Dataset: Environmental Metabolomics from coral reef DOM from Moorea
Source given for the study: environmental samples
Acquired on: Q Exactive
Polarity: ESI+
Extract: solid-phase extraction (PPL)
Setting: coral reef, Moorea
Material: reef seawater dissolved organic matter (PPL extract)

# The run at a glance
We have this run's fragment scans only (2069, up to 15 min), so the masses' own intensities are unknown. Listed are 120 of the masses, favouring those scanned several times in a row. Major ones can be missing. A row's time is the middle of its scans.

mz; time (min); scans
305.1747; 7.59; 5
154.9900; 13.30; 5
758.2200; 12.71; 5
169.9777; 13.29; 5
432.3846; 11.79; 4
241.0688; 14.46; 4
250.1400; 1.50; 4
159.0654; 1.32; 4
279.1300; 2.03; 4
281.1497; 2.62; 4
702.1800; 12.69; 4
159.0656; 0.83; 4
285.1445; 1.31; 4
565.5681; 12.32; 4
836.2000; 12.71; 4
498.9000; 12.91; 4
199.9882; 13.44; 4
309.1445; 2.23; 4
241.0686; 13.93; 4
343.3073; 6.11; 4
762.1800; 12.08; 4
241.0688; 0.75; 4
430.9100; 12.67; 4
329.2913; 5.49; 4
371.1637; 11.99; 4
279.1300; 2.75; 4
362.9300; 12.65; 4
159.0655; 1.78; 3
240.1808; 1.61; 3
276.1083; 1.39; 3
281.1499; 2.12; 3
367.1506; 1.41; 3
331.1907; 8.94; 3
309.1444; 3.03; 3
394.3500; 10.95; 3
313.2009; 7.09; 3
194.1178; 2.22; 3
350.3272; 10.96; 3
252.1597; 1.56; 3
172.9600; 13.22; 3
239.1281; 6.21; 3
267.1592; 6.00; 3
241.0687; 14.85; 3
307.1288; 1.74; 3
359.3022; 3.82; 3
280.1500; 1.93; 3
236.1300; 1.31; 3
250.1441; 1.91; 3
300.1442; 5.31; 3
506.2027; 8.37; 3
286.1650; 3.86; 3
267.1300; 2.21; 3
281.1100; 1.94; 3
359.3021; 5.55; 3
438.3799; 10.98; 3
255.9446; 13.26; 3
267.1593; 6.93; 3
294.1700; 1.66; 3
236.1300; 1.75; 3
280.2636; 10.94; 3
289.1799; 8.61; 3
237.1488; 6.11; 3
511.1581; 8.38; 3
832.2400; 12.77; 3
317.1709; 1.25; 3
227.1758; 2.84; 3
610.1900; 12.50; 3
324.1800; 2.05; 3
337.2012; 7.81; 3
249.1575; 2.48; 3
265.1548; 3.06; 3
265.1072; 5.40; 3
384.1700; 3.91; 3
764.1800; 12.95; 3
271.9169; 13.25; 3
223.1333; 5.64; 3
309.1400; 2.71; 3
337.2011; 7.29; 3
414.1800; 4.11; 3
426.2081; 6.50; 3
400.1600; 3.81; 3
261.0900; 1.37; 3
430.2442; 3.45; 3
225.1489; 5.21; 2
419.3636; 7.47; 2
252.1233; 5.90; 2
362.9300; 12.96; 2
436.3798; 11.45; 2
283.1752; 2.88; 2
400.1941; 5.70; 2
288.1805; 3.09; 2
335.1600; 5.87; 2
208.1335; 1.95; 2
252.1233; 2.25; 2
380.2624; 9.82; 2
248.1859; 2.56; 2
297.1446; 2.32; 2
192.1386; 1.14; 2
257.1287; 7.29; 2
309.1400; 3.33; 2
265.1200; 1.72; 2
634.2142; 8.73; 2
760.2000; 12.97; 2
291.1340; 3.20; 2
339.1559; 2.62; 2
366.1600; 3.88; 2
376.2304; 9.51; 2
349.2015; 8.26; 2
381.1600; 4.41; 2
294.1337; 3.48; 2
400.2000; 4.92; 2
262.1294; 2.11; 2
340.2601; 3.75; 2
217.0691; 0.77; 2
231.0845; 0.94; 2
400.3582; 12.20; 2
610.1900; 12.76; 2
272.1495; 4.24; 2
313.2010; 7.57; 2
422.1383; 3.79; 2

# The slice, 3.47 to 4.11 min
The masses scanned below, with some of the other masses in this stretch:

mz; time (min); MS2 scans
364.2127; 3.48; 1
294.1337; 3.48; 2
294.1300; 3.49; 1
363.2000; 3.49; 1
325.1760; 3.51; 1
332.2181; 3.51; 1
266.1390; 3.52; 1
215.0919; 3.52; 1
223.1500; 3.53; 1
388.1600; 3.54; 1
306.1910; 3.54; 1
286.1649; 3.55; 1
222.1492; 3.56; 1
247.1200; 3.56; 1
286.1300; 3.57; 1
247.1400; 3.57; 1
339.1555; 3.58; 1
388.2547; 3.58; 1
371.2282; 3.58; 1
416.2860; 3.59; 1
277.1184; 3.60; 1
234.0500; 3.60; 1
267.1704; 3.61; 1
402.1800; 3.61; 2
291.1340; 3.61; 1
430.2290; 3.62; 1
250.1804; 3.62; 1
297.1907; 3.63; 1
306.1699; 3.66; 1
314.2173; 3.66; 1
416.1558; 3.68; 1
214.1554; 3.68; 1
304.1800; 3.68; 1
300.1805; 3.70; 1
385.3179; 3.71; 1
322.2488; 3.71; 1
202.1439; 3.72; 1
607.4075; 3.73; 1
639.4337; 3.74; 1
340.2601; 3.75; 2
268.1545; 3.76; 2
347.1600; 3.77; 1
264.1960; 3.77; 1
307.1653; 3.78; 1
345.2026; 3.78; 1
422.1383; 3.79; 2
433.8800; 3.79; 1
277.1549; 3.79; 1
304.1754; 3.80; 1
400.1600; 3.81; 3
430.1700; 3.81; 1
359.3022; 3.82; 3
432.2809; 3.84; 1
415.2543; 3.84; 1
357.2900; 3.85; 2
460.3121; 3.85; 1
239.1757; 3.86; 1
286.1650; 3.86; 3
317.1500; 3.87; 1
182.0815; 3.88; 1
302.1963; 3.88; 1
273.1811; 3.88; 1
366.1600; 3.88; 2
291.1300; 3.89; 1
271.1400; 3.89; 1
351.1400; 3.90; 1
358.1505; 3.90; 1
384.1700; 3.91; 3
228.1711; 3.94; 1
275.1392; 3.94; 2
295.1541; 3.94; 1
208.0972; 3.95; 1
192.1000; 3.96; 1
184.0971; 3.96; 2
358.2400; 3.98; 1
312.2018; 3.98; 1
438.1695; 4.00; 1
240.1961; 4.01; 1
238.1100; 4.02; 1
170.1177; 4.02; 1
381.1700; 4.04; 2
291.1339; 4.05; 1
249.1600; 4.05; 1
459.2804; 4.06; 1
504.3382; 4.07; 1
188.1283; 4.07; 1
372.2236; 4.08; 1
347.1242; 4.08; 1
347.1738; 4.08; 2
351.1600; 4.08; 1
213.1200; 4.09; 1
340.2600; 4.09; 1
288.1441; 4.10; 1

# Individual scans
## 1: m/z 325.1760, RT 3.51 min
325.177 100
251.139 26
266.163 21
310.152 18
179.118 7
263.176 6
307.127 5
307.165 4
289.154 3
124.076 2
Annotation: Tentative composition C16H25N2O5+.

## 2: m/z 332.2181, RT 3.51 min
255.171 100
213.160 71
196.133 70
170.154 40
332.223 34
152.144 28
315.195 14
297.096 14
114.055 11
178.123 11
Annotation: Ion C15H30N3O5+, likely [M+H]+ of C15H29N3O5; structure open. This scan alone may not settle the call.
Structure candidates for C15H29N3O5 [M+H]+, most likely first: Thr-Val-Leu, CC(C)CC(NC(=O)C(NC(=O)C(N)C(C)O)C(C)C)C(=O)O: 17% | Thr-Val-Ile, CCC(C)C(NC(=O)C(NC(=O)C(N)C(C)O)C(C)C)C(=O)O: 7% | other: 76%

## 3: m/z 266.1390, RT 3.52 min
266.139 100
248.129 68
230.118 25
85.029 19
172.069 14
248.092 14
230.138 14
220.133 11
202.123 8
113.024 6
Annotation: Composition C14H20NO4+; not identified further.

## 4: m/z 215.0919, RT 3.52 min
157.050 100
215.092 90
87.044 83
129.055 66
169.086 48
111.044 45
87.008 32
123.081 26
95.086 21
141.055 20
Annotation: Peaks explained: 169.086 C9H13O3+, 157.050 C7H9O4+, 129.055 C6H9O3+, 87.044 C4H7O2+. Ion C10H15O5+, likely [M+H]+ of C10H14O5; structure open.

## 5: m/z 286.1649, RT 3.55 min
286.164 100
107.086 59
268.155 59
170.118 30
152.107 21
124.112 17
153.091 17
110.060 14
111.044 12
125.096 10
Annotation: Composition C14H24NO5+; not identified further.

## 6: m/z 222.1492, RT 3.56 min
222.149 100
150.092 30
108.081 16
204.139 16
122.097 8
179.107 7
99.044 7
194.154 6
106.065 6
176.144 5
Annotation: Composition C13H20NO2+; not identified further.

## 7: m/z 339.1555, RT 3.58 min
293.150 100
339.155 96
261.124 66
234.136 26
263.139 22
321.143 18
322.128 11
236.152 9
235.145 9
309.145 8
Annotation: Composition C16H23N2O6+; not identified further.

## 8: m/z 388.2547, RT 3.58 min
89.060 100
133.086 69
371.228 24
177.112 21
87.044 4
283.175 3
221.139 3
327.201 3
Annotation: C16H34O9, seen as [M+NH4]+; assigned to Octaethylene glycol, OCCOCCOCCOCCOCCOCCOCCOCCO.
Structure candidates for C16H34O9 [M+NH4]+, most likely first: Octaethylene glycol, OCCOCCOCCOCCOCCOCCOCCOCCO: 91% | other: 9%

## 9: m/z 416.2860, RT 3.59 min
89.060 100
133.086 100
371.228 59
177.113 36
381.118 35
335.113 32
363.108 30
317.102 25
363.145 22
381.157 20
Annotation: Ion C18H42NO9+, likely [M+NH4]+ of C18H38O9; structure open.

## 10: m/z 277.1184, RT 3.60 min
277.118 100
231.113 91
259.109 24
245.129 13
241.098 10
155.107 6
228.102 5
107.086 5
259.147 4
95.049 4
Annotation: Composition C14H17N2O4+; not identified further.

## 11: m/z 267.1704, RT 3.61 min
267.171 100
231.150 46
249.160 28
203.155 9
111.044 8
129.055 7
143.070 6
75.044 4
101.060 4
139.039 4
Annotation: Composition C14H23N2O3+; not identified further.

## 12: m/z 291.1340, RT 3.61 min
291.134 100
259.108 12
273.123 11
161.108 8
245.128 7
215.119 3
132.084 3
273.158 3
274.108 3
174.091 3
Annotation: Composition C15H19N2O4+; not identified further.

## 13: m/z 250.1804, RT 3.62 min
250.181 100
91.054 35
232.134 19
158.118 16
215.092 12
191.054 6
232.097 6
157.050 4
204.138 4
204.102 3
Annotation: Assigned product ions: 158.118 C8H16NO2+, 91.054 C7H7+. Composition C15H24NO2+; not identified further.
Structure candidates for C15H23NO2 [M+H]+, most likely first: 8-(benzylamino)octanoic acid, O=C(O)CCCCCCCNCc1ccccc1: 27% | 6-(1-phenylpropan-2-ylamino)hexanoic acid, CC(Cc1ccccc1)NCCCCCC(=O)O: 10% | other: 63%

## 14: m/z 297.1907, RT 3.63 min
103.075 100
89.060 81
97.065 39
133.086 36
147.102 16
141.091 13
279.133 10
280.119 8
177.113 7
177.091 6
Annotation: Peaks explained: 133.086 C6H13O3+, 103.075 C5H11O2+, 97.065 C6H9O+, 89.060 C4H9O2+. Ion C13H29O7+, likely [M+H]+ of C13H28O7; structure open.
Structure candidates for C13H28O7 [M+H]+, most likely first: hexaethylene glycol monomethyl ether, COCCOCCOCCOCCOCCOCCO: 46% | other: 54%

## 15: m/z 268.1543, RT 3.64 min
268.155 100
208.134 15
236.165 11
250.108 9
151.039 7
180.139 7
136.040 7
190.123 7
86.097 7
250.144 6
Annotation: Composition C14H22NO4+; not identified further.

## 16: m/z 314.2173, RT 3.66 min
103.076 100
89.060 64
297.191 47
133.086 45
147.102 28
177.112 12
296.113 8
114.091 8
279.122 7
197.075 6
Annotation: Comes out with scan 14, and the two masses fit one molecule, C13H28O7, as [M+H]+ there and [M+NH4]+ here. So this ion is probably C13H32NO7+.
Structure candidates for C13H28O7 [M+NH4]+, most likely first: hexaethylene glycol monomethyl ether, COCCOCCOCCOCCOCCOCCO: 46% | other: 54%

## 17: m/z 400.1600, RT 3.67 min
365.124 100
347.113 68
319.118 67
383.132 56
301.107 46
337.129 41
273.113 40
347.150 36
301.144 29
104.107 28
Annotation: Composition C18H26NO9+; not identified further.

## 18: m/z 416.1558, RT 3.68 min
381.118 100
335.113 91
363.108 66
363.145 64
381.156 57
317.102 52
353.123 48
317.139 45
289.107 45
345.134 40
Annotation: Assigned product ions: 381.118 C18H21O9+, 363.108 C18H19O8+, 335.113 C17H19O7+. Ion C18H26NO10+, likely [M+NH4]+ of C18H22O10; structure open.

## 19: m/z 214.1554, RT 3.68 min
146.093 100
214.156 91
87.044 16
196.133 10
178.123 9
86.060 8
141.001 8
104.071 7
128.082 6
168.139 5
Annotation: Ion C10H20N3O2+, likely [M+H]+ of C10H19N3O2; structure open.
Structure candidates for C10H19N3O2 [M+H]+, most likely first: CC(C)=CCNC(N)=NCCCC(=O)O: 21% | N-(3-carboxypropyl)-N-(3-methyl-2-butenyl) guanidine, CC(C)=CCN(CCCC(=O)O)C(=N)N: 10% | CC(C)=CCOC(=O)CCCN=C(N)N (in silico): 6% | other: 63%

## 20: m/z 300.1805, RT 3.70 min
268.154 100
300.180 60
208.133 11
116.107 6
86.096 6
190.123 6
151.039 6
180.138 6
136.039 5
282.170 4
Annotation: Fragment formulas: 268.154 C14H22NO4+, 208.133 C12H18NO2+, 116.107 C6H14NO+. Composition C15H26NO5+; not identified further.

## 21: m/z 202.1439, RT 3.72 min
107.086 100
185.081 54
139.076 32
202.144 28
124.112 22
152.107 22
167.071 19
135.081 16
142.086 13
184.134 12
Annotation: Composition C10H20NO3+; not identified further.

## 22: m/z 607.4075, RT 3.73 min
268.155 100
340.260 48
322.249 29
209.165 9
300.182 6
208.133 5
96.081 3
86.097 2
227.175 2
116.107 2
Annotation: Formula candidates: C32H55N4O7+, score 0.81. Top candidate: [M+H]+ of C32H54N4O7.

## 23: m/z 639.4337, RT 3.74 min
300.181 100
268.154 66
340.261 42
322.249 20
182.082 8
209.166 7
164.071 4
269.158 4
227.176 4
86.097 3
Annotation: Formula candidates: C33H59N4O8+, score 0.27.

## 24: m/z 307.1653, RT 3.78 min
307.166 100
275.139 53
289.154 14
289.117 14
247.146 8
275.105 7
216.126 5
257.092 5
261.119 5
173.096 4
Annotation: Composition C16H23N2O4+; not identified further.

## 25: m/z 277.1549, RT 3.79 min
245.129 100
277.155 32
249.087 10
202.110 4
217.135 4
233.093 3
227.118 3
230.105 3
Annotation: Tentative composition C15H21N2O3+.

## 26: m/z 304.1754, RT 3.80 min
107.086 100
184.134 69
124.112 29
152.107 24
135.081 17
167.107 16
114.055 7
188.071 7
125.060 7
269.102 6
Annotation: Mass differences fit C6H12O6 to 124.112. Tentative composition C14H26NO6+.

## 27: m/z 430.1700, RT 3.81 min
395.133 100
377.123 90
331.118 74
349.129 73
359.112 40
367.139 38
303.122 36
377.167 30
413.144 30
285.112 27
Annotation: Mass differences fit NH3 to 413.144, H2O + NH3 to 395.133. Assigned product ions: 377.123 C19H21O8+, 349.129 C18H21O7+, 331.118 C18H19O6+. Ion C19H28NO10+, likely [M+NH4]+ of C19H24O10; structure open.

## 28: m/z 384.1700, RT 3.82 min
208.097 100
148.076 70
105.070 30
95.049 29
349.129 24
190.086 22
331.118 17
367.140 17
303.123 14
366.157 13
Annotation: Likely calcium adduct ion: CaC17H30NO6+.

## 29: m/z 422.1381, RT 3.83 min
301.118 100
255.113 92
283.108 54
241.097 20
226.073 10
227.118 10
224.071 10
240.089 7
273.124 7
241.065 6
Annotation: Assigned product ions: 301.118 C16H17N2O4+, 283.108 C16H15N2O3+, 255.113 C15H15N2O2+, 241.097 C14H13N2O2+. Composition C19H24N3O6S+; not identified further.

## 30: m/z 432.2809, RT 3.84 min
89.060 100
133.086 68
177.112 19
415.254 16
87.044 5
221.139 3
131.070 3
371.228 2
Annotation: Mass differences fit NH3 to 415.254. [M+NH4]+ of C18H38O10, probably Nonaethylene glycol, OCCOCCOCCOCCOCCOCCOCCOCCOCCO.
Structure candidates for C18H38O10 [M+NH4]+, most likely first: Nonaethylene glycol, OCCOCCOCCOCCOCCOCCOCCOCCOCCO: 88% | other: 12%

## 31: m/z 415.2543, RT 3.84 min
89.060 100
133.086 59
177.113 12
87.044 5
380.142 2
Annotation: Appears at about the same time as scan 30, and the two masses fit one molecule, C18H38O10, as [M+NH4]+ there and [M+H]+ here. Level 3: C18H38O10 | [M+H]+ | Nonaethylene glycol or isomer | OCCOCCOCCOCCOCCOCCOCCOCCOCCO

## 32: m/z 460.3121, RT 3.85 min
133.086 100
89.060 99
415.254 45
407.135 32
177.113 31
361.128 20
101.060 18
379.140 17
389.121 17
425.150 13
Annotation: Assigned product ions: 415.254 C18H39O10+, 177.113 C8H17O4+, 133.086 C6H13O3+, 101.060 C5H9O2+, 89.060 C4H9O2+. Ion C20H46NO10+, likely [M+NH4]+ of C20H42O10; structure open.

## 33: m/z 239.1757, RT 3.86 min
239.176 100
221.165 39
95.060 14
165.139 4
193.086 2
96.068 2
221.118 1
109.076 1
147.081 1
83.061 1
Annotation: Assigned product ions: 221.165 C13H21N2O+, 165.139 C10H17N2+, 95.060 C5H7N2+. Ion C13H23N2O2+, likely [M+H]+ of C13H22N2O2; structure open.

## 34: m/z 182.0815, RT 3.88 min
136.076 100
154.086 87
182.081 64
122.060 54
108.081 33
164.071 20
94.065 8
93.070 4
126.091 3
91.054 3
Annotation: Composition C9H12NO3+; not identified further.

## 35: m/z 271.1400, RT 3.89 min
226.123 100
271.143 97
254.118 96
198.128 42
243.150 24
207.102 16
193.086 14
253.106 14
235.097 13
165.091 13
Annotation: Low-mass fragments fit 165.091 C10H13O2+.

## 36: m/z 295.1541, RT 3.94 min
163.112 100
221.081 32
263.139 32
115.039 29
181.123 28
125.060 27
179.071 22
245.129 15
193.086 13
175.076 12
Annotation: Ion C16H23O5+, likely [M+H]+ of C16H22O5; structure open.

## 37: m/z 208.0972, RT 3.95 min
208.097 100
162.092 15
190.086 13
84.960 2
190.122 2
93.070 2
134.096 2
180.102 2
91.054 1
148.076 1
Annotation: Composition C11H14NO3+; not identified further.

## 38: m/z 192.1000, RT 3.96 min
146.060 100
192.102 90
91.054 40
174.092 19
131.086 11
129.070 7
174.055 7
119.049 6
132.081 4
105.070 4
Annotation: Not annotated.

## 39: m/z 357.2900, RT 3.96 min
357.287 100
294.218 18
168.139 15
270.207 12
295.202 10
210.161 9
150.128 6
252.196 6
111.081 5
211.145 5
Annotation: Low-mass fragments fit 168.139 C10H18NO+, 150.128 C10H16N+, 111.081 C7H11O+.

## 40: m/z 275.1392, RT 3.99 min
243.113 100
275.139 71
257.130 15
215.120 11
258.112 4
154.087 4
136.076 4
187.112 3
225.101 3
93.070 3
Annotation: Composition C15H19N2O3+; not identified further.

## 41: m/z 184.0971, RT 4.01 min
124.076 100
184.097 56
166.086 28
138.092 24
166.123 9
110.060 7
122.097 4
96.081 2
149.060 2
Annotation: Composition C9H14NO3+; not identified further.

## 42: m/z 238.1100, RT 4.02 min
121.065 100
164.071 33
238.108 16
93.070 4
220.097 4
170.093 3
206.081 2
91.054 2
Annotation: Ion C12H16NO4+, likely [M+H]+ of C12H15NO4; structure open.

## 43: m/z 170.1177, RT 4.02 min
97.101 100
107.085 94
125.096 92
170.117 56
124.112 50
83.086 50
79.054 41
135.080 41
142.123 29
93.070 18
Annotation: Assigned product ions: 107.085 C8H11+, 97.101 C7H13+. Composition C9H16NO2+; not identified further.

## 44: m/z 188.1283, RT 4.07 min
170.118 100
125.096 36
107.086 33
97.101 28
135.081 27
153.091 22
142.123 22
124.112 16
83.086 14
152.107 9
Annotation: Mass differences fit H2O to 170.118, H2O + NH3 to 153.091, CH2O2 to 142.123, CH2O2 + H2O to 124.112. Fragment formulas: 170.118 C9H16NO2+, 125.096 C8H13O+. [M+H]+ of C9H17NO3; best candidate, uncertain: 9-amino-9-oxononanoic acid, NC(=O)CCCCCCCC(=O)O. Class: Fatty Acyls.
Structure candidates for C9H17NO3 [M+H]+, most likely first: 9-amino-9-oxononanoic acid, NC(=O)CCCCCCCC(=O)O: 53% | 8-amino-7-oxononanoic acid, CC(N)C(=O)CCCCCC(=O)O: 7% | 8-amino-2-methyl-8-oxooctanoic acid, CC(CCCCCC(N)=O)C(=O)O: 5% | other: 35%

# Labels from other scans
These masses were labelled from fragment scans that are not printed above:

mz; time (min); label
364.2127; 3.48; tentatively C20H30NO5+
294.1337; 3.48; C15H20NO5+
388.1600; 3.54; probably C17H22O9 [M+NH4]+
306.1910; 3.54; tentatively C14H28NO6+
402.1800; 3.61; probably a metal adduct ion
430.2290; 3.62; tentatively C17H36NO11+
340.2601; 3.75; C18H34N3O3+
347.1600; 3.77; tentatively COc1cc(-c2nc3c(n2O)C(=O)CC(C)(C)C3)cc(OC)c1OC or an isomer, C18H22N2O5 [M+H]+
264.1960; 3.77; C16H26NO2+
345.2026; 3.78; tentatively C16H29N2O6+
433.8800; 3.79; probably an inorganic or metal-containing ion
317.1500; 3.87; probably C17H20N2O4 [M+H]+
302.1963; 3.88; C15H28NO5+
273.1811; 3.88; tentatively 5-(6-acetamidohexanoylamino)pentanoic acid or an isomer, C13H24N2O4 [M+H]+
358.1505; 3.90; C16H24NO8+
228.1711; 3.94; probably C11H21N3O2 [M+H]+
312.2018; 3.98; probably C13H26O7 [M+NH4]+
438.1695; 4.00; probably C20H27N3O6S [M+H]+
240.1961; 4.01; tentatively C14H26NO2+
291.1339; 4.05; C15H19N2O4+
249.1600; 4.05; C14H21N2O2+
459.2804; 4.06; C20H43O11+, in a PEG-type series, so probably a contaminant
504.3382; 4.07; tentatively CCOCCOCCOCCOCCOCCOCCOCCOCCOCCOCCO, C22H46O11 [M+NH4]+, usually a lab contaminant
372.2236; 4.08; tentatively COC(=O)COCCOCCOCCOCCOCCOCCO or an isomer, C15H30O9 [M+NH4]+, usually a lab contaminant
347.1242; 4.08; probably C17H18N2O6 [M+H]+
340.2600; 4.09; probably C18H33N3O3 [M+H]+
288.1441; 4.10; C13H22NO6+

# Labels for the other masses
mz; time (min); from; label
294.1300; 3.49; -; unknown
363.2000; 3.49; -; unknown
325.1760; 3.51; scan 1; tentatively C16H25N2O5+
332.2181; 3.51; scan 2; probably C15H29N3O5 [M+H]+
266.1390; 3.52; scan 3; C14H20NO4+
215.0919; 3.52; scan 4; probably C10H14O5 [M+H]+
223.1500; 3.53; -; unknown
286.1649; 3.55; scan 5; C14H24NO5+
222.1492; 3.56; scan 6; C13H20NO2+
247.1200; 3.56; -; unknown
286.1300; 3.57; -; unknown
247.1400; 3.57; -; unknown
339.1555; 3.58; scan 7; C16H23N2O6+
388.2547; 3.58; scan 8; Octaethylene glycol, C16H34O9 [M+NH4]+, usually a lab contaminant
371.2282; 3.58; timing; probably [M+H]+ of the molecule that gives 388.2547 (Octaethylene glycol), usually a lab contaminant
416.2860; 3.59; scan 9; probably C18H38O9 [M+NH4]+, in a PEG-type series, so probably a contaminant
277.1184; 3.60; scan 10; C14H17N2O4+
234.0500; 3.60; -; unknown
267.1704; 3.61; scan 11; C14H23N2O3+
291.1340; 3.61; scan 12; C15H19N2O4+
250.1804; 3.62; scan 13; C15H24NO2+
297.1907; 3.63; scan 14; probably C13H28O7 [M+H]+
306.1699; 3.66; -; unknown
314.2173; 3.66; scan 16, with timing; probably [M+NH4]+ of the molecule that gives 297.1907 (C13H28O7)
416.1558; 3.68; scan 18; probably C18H22O10 [M+NH4]+
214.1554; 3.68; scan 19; probably C10H19N3O2 [M+H]+
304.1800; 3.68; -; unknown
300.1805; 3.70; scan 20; C15H26NO5+
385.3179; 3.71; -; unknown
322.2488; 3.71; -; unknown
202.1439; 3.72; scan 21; C10H20NO3+
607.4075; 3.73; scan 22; unknown
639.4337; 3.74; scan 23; unknown
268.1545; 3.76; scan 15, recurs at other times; C14H22NO4+ (perhaps background, or a peak's tail)
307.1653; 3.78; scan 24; C16H23N2O4+
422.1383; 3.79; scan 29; C19H24N3O6S+
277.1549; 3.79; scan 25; tentatively C15H21N2O3+
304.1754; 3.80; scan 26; tentatively C14H26NO6+
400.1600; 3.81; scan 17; C18H26NO9+
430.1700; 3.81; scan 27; probably C19H24O10 [M+NH4]+
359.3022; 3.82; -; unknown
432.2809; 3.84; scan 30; likely Nonaethylene glycol, C18H38O10 [M+NH4]+, usually a lab contaminant
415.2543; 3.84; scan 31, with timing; probably [M+H]+ of the molecule that gives 432.2809 (likely Nonaethylene glycol), usually a lab contaminant
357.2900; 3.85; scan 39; unknown
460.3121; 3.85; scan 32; probably C20H42O10 [M+NH4]+, in a PEG-type series, so probably a contaminant
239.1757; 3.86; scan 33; probably C13H22N2O2 [M+H]+
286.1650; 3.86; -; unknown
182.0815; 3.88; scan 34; C9H12NO3+
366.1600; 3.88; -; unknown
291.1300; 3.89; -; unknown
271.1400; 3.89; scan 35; unknown
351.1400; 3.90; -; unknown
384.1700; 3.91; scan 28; probably a calcium adduct ion
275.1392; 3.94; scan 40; C15H19N2O3+
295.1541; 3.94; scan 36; probably C16H22O5 [M+H]+
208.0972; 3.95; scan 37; C11H14NO3+
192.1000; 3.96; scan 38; unknown
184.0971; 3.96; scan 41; C9H14NO3+
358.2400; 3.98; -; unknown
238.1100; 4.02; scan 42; probably C12H15NO4 [M+H]+
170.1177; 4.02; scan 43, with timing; probably [M+H-H2O]+ of the molecule that gives 188.1283 (tentatively 9-amino-9-oxononanoic acid)
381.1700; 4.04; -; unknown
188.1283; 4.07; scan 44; tentatively 9-amino-9-oxononanoic acid, C9H17NO3 [M+H]+
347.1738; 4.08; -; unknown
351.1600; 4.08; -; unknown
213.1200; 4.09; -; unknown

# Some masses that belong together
- At 3.58 min, 2 masses probably come from one molecule, Octaethylene glycol (C16H34O9), usually a lab contaminant: 388.2547 [M+NH4]+ and 371.2282 [M+H]+.
- At 3.63 min, 2 masses probably come from one molecule, C13H28O7: 297.1907 [M+H]+ and 314.2173 [M+NH4]+.
- At 3.84 min, 2 masses probably come from one molecule, likely Nonaethylene glycol (C18H38O10), usually a lab contaminant: 432.2809 [M+NH4]+ and 415.2543 [M+H]+.
- At 4.07 min, 2 masses probably come from one molecule, tentatively 9-amino-9-oxononanoic acid (C9H17NO3): 188.1283 [M+H]+ and 170.1177 [M+H-H2O]+.